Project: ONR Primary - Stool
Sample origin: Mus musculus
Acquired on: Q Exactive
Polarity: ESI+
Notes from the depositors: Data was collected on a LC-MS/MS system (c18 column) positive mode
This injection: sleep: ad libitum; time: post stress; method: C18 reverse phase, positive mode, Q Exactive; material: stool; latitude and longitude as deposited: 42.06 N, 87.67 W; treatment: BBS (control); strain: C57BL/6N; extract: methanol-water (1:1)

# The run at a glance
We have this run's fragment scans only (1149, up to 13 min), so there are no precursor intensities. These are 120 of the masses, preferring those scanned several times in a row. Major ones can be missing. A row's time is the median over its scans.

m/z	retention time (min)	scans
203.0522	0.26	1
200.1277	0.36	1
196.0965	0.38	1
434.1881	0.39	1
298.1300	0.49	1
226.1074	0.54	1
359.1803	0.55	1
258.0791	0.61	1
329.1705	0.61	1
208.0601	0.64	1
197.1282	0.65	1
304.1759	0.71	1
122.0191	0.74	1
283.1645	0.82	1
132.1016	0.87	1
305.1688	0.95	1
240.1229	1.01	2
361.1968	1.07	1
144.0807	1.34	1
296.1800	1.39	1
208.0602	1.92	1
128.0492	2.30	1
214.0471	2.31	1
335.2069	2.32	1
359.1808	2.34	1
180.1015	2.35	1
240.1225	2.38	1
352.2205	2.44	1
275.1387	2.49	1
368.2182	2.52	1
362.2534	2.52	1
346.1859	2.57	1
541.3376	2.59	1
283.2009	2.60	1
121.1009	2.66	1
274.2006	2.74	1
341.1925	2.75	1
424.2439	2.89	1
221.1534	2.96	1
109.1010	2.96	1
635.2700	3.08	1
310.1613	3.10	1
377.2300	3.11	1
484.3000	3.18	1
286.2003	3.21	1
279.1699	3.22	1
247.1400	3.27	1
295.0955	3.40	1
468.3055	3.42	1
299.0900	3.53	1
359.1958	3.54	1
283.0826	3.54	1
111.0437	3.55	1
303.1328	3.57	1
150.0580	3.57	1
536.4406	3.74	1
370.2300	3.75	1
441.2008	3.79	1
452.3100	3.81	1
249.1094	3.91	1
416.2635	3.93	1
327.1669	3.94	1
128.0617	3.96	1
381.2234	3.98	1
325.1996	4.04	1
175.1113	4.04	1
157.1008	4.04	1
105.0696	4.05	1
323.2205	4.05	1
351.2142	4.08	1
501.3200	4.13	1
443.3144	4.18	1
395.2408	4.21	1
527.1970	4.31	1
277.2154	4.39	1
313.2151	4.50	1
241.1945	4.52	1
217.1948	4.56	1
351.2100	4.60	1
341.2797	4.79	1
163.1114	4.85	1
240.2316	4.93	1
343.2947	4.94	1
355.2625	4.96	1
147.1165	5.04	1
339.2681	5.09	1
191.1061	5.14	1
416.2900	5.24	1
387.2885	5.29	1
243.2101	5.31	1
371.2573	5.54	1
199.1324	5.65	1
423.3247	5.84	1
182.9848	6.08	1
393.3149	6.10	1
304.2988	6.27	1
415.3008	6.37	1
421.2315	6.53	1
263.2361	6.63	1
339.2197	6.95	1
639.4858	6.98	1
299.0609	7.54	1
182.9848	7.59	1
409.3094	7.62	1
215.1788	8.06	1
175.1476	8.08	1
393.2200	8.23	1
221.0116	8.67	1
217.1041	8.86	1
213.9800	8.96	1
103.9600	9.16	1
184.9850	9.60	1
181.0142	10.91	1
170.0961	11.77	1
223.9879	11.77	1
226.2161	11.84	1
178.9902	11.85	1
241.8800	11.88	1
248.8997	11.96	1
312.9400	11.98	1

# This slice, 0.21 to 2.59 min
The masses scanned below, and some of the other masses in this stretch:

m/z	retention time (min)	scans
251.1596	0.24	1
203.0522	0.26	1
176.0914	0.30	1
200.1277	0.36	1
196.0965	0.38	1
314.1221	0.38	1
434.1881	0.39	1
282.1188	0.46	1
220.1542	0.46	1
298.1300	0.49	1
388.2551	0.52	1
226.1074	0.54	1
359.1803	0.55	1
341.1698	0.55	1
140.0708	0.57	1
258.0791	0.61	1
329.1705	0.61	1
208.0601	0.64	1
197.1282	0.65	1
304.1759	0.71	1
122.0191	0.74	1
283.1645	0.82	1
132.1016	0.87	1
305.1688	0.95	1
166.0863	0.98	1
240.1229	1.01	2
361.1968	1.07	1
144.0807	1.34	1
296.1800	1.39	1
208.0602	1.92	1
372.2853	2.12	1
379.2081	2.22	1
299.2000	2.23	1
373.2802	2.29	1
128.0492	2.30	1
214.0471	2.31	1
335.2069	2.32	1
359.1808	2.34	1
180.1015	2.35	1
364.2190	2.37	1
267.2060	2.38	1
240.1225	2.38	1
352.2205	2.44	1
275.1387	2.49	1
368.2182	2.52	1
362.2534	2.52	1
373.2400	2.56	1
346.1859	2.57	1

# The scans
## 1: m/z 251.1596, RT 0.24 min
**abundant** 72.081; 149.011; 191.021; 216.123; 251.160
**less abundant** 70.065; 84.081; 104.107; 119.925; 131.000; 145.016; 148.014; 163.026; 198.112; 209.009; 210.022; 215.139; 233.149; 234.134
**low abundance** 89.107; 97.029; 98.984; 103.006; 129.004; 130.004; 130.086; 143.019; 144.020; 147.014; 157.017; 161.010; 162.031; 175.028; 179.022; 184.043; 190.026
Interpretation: Ion C10H23N2O5+, likely [M+H]+ of C10H22N2O5; structure open.
Fragment ions: 70.065 C4H8N+; 72.081 C4H10N+; 84.081 C5H10N+; 89.107 C4H13N2+; 104.107 C5H14NO+; 198.112 C10H16NO3+ (2 H2O + NH3 lost); 215.139 C10H19N2O3+ (2 H2O lost); 216.123 C10H18NO4+ (H2O + NH3 lost); 233.149 C10H21N2O4+ (H2O lost); 234.134 C10H20NO5+ (NH3 lost); 251.160 precursor

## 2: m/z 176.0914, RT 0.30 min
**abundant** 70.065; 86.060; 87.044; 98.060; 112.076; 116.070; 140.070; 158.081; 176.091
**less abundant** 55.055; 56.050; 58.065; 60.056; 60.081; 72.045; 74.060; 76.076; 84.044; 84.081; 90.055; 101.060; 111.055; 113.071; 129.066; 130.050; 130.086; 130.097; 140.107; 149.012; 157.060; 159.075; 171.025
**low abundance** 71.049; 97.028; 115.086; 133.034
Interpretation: Composition C7H14NO4+; not identified further.
Fragment ions: 55.055 C4H7+; 56.050 C3H6N+; 58.065 C3H8N+; 60.081 C3H10N+; 70.065 C4H8N+; 71.049 C4H7O+; 72.045 C3H6NO+; 74.060 C3H8NO+; 76.076 C3H10NO+; 84.044 C4H6NO+ (C3H8O3 lost); 84.081 C5H10N+ (C2H4O4 lost); 86.060 C4H8NO+ (C3H6O3 lost); 87.044 C4H7O2+ (C3H7NO2 lost); 90.055 C3H8NO2+ (C4H6O2 lost); 97.028 C5H5O2+; 98.060 C5H8NO+ (C2H6O3 lost); 101.060 C5H9O2+ (C2H5NO2 lost); 112.076 C6H10NO+ (CH2O2 + H2O lost); 116.070 C5H10NO2+ (C2H4O2 lost); 130.050 C5H8NO3+ (C2H6O lost); 130.086 C6H12NO2+ (CH2O2 lost); 140.070 C7H10NO2+ (2 H2O lost); 158.081 C7H12NO3+ (H2O lost); 176.091 precursor

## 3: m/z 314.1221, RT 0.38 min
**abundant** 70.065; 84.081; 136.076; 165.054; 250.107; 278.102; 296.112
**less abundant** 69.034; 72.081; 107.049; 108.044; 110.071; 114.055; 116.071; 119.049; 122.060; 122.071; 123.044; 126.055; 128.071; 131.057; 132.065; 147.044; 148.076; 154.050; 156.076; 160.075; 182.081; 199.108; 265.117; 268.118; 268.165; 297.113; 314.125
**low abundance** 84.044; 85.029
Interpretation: Ion C14H20NO7+, likely [M+H]+ of C14H19NO7; structure open.
Fragment ions: 69.034 C4H5O+; 70.065 C4H8N+; 72.081 C4H10N+; 84.044 C4H6NO+; 84.081 C5H10N+; 85.029 C4H5O2+; 107.049 C7H7O+; 108.044 C6H6NO+; 114.055 C5H8NO2+; 116.071 C5H10NO2+; 119.049 C8H7O+; 122.060 C7H8NO+; 123.044 C7H7O2+; 126.055 C6H8NO2+; 128.071 C6H10NO2+; 132.065 C5H10NO3+; 136.076 C8H10NO+; 147.044 C9H7O2+; 148.076 C9H10NO+; 154.050 C7H8NO3+; 160.075 C10H10NO+; 165.054 C9H9O3+; 182.081 C9H12NO3+; 250.107 C13H16NO4+ (CH2O2 + H2O lost); 268.118 C13H18NO5+ (CH2O2 lost); 278.102 C14H16NO5+ (2 H2O lost); 296.112 C14H18NO6+ (H2O lost); 314.125 precursor
Candidates for C14H19NO7 [M+H]+, with the chance of each: O=C(O)C(Cc1ccc(O)cc1)NCC1(O)OCC(O)C1O (in silico) 0.13; O=C(O)C(Cc1ccc(O)cc1)NCC(=O)C(O)C(O)CO (in silico) 0.06; none of these 0.81

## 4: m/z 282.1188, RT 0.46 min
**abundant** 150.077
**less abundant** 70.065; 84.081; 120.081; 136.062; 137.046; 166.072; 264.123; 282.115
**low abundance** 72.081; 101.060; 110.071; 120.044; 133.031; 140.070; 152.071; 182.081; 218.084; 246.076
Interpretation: Composition C11H16N5O4+; not identified further.
Fragment ions: 70.065 C4H8N+; 84.081 C5H10N+; 110.071 C5H8N3+; 120.044 C7H6NO+; 120.081 C8H10N+; 136.062 C5H6N5+; 137.046 C5H5N4O+; 150.077 C6H8N5+; 166.072 C6H8N5O+

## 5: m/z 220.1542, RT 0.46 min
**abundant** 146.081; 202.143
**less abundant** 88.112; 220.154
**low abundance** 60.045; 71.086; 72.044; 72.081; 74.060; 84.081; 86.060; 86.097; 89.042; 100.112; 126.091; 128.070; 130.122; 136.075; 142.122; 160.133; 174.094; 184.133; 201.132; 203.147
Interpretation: Ion C10H22NO4+, likely [M+H]+ of C10H21NO4; structure open.
Fragment ions: 60.045 C2H6NO+; 72.081 C4H10N+; 74.060 C3H8NO+; 88.112 C5H14N+; 100.112 C6H14N+; 126.091 C7H12NO+; 130.122 C7H16NO+ (C3H6O3 lost); 142.122 C8H16NO+ (C2H6O3 lost); 146.081 C6H12NO3+ (C4H10O lost); 160.133 C8H18NO2+ (C2H4O2 lost); 184.133 C10H18NO2+ (2 H2O lost); 202.143 C10H20NO3+ (H2O lost); 220.154 precursor

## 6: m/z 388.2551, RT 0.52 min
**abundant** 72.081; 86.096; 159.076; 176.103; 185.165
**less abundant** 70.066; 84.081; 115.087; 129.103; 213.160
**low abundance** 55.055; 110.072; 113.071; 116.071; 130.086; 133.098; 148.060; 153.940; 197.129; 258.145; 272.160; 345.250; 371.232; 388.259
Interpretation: Ion C17H34N5O5+, likely [M+H]+ of C17H33N5O5; structure open.
Fragment ions: 70.066 C4H8N+; 72.081 C4H10N+; 84.081 C5H10N+; 86.096 C5H12N+; 115.087 C5H11N2O+; 116.071 C5H10NO2+; 129.103 C6H13N2O+; 130.086 C6H12NO2+; 133.098 C5H13N2O2+; 148.060 C5H10NO4+; 159.076 C6H11N2O3+; 176.103 C6H14N3O3+; 185.165 C10H21N2O+; 213.160 C11H21N2O2+; 258.145 C11H20N3O4+; 272.160 C12H22N3O4+; 345.250 C16H33N4O4+ (HNCO lost); 388.259 precursor

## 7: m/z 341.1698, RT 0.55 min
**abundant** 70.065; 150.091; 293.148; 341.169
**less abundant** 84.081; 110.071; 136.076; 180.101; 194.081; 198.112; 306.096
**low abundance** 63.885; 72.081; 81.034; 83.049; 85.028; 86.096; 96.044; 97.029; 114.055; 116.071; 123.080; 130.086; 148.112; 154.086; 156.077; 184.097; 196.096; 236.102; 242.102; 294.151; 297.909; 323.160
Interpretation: Composition C16H25N2O6+; not identified further.
Fragment ions: 70.065 C4H8N+; 72.081 C4H10N+; 83.049 C5H7O+; 84.081 C5H10N+; 85.028 C4H5O2+; 86.096 C5H12N+; 96.044 C5H6NO+; 97.029 C5H5O2+; 114.055 C5H8NO2+; 116.071 C5H10NO2+; 123.080 C8H11O+; 130.086 C6H12NO2+; 136.076 C8H10NO+; 148.112 C10H14N+; 150.091 C9H12NO+; 154.086 C8H12NO2+; 180.101 C10H14NO2+; 184.097 C9H14NO3+; 194.081 C10H12NO3+; 196.096 C10H14NO3+; 198.112 C10H16NO3+; 242.102 C11H16NO5+ (C5H9NO lost); 293.148 C15H21N2O4+ (CH4O2 lost); 323.160 C16H23N2O5+ (H2O lost); 341.169 precursor

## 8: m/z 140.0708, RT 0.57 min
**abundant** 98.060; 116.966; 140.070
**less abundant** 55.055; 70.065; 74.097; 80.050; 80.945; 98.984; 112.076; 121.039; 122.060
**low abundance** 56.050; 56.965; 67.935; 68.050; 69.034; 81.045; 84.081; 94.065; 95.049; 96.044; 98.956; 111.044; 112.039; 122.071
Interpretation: Composition C7H10NO2+; not identified further.
Fragment ions: 55.055 C4H7+ (C3H3NO2 lost); 70.065 C4H8N+ (C3H2O2 lost); 80.050 C5H6N+ (C2H4O2 lost); 94.065 C6H8N+ (CH2O2 lost); 96.044 C5H6NO+ (C2H4O lost); 98.060 C5H8NO+ (C2H2O lost); 112.076 C6H10NO+ (CO lost); 122.060 C7H8NO+ (H2O lost); 140.070 precursor

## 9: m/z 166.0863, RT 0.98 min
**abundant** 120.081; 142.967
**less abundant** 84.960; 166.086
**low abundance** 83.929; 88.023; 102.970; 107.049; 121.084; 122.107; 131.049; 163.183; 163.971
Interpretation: Tentatively Phenylalanine, NC(Cc1ccccc1)C(=O)O or a related isomer (C9H11NO2, [M+H]+). Class: Carboxylic acids and derivatives.
Fragment ions: 120.081 C8H10N+ (CH2O2 lost); 166.086 precursor
Candidates for C9H11NO2 [M+H]+, with the chance of each: Phenylalanine, NC(Cc1ccccc1)C(=O)O 0.42; none of these 0.58

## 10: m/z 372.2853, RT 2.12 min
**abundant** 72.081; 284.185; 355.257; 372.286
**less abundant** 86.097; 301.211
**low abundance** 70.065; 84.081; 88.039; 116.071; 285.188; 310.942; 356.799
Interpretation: Formula C19H37N3O4 ([M+H]+), rings plus double bonds: 3. No structure assigned.
Fragment ions: 70.065 C4H8N+; 72.081 C4H10N+; 84.081 C5H10N+; 86.097 C5H12N+; 88.039 C3H6NO2+; 116.071 C5H10NO2+; 284.185 C15H26NO4+ (C4H12N2 lost); 301.211 C15H29N2O4+ (C4H9N lost); 355.257 C19H35N2O4+ (NH3 lost); 372.286 precursor

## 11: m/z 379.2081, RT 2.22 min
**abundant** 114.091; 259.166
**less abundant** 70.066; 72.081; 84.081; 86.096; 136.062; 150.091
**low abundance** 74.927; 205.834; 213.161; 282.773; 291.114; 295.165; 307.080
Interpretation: Ion C16H31N2O8+, likely [M+H]+ of C16H30N2O8; structure open.
Fragment ions: 70.066 C4H8N+; 72.081 C4H10N+; 84.081 C5H10N+; 86.096 C5H12N+; 114.091 C6H12NO+; 150.091 C9H12NO+; 259.166 C12H23N2O4+; 295.165 C15H23N2O4+

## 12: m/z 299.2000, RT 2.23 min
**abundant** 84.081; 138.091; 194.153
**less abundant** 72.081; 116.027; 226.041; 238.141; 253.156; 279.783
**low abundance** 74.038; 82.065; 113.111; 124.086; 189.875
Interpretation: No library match. Formula: undetermined. Small ions: 84.081 C5H10N+, 82.065 C5H8N+, 72.081 C4H10N+. Often a marker: 84.081 (lysine or pipecolate immonium); isomers are possible.

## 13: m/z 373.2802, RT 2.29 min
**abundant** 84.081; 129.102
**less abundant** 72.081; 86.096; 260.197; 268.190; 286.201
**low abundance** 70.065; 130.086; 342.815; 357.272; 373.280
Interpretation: Tentatively Lys-Ile-Leu, CCC(C)C(NC(=O)C(N)CCCCN)C(=O)NC(CC(C)C)C(=O)O or a related isomer (C18H36N4O4, [M+H]+).
Fragment ions: 70.065 C4H8N+; 72.081 C4H10N+; 84.081 C5H10N+; 86.096 C5H12N+; 129.102 C6H13N2O+; 130.086 C6H12NO2+; 260.197 C12H26N3O3+; 268.190 C15H26NO3+; 286.201 C15H28NO4+ (C3H9N3 lost); 373.280 precursor

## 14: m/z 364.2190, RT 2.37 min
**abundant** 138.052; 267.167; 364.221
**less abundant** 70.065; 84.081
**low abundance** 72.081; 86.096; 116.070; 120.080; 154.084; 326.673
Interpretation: Ion C17H31N3NaO4+, likely [M+Na]+ of C17H31N3O4; structure open.
Fragment ions: 70.065 C4H8N+; 72.081 C4H10N+; 84.081 C5H10N+; 86.096 C5H12N+; 116.070 C5H10NO2+; 120.080 C8H10N+; 138.052 C5H9NNaO2+; 154.084 C6H13NNaO2+; 267.167 C12H24N2NaO3+ (C5H7NO lost); 364.221 precursor
Candidates for C17H31N3O4 [M+Na]+, with the chance of each: Ile-Leu-Pro, CCC(C)C(N)C(=O)NC(CC(C)C)C(=O)N1CCCC1C(=O)O 0.06; Ile-Ile-Pro, CCC(C)C(N)C(=O)NC(C(=O)N1CCCC1C(=O)O)C(C)CC 0.05; none of these 0.89

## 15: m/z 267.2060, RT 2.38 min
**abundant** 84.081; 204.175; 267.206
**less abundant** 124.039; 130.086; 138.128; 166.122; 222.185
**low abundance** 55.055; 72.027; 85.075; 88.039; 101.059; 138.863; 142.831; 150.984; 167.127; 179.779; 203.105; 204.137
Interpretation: Ion C15H27N2O2+, likely [M+H]+ of C15H26N2O2; structure open. Class: Carboxylic acids and derivatives.
Fragment ions: 55.055 C4H7+; 84.081 C5H10N+; 88.039 C3H6NO2+; 101.059 C5H9O2+; 124.039 C6H6NO2+; 130.086 C6H12NO2+; 138.128 C9H16N+; 166.122 C10H16NO+; 204.137 C13H18NO+; 204.175 C14H22N+ (CH5NO2 lost); 222.185 C14H24NO+ (CH3NO lost); 267.206 precursor
Candidates for C15H26N2O2 [M+H]+, with the chance of each: 2-amino-6-(2-pentylpyrrol-1-yl)hexanoic acid, CCCCCc1cccn1CCCCC(N)C(=O)O 0.50; CCCC=CCC=CC=NCCCCC(N)C(=O)O (in silico) 0.03; none of these 0.47

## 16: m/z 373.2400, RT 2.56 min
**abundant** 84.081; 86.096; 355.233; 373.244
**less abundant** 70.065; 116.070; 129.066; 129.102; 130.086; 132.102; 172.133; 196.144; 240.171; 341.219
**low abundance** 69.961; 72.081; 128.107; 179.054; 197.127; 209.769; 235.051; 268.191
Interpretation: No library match. Formula: undetermined. Small ions: 132.102 C6H14NO2+, 130.086 C6H12NO2+, 129.102 C6H13N2O+, 129.066 C5H9N2O2+, 128.107 C7H14NO+, 116.070 C5H10NO2+, 86.096 C5H12N+, 84.081 C5H10N+, 72.081 C4H10N+, 70.065 C4H8N+. Often a marker: 86.096 (leucine or isoleucine immonium), 84.081 (lysine or pipecolate immonium), 70.065 (proline immonium); isomers are possible.

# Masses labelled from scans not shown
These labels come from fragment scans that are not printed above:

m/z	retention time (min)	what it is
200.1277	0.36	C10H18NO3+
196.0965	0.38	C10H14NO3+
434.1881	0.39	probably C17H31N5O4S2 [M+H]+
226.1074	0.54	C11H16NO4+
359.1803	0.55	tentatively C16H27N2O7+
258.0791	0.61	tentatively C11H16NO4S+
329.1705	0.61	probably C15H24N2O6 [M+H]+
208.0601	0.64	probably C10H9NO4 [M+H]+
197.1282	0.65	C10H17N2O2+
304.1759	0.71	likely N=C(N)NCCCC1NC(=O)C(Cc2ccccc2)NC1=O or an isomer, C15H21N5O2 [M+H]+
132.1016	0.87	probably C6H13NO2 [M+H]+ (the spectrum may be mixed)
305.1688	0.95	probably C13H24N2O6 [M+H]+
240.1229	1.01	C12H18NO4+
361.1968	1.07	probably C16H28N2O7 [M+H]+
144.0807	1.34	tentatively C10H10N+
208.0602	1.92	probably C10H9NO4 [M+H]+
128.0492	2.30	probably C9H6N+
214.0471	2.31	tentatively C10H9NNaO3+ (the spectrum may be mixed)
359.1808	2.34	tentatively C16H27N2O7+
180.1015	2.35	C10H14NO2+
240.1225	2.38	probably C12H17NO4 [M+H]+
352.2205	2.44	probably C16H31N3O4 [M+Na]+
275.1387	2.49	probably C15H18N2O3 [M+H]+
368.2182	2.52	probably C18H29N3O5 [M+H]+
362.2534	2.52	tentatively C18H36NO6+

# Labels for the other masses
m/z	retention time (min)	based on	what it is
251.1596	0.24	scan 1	probably C10H22N2O5 [M+H]+
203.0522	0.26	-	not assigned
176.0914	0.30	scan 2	C7H14NO4+
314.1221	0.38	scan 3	probably C14H19NO7 [M+H]+
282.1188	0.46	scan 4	C11H16N5O4+
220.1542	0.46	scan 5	probably C10H21NO4 [M+H]+
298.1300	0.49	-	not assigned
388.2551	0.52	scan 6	probably C17H33N5O5 [M+H]+
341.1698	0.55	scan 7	C16H25N2O6+
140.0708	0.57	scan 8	C7H10NO2+
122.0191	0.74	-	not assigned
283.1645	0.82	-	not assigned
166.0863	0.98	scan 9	tentatively Phenylalanine or an isomer, C9H11NO2 [M+H]+
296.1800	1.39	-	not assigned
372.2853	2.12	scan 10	probably C19H37N3O4 [M+H]+
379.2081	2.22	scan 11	probably C16H30N2O8 [M+H]+
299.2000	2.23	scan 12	not assigned
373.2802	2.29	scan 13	tentatively Lys-Ile-Leu or an isomer, C18H36N4O4 [M+H]+
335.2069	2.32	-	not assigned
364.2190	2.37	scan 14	probably C17H31N3O4 [M+Na]+
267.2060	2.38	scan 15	probably C15H26N2O2 [M+H]+
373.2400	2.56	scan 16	not assigned
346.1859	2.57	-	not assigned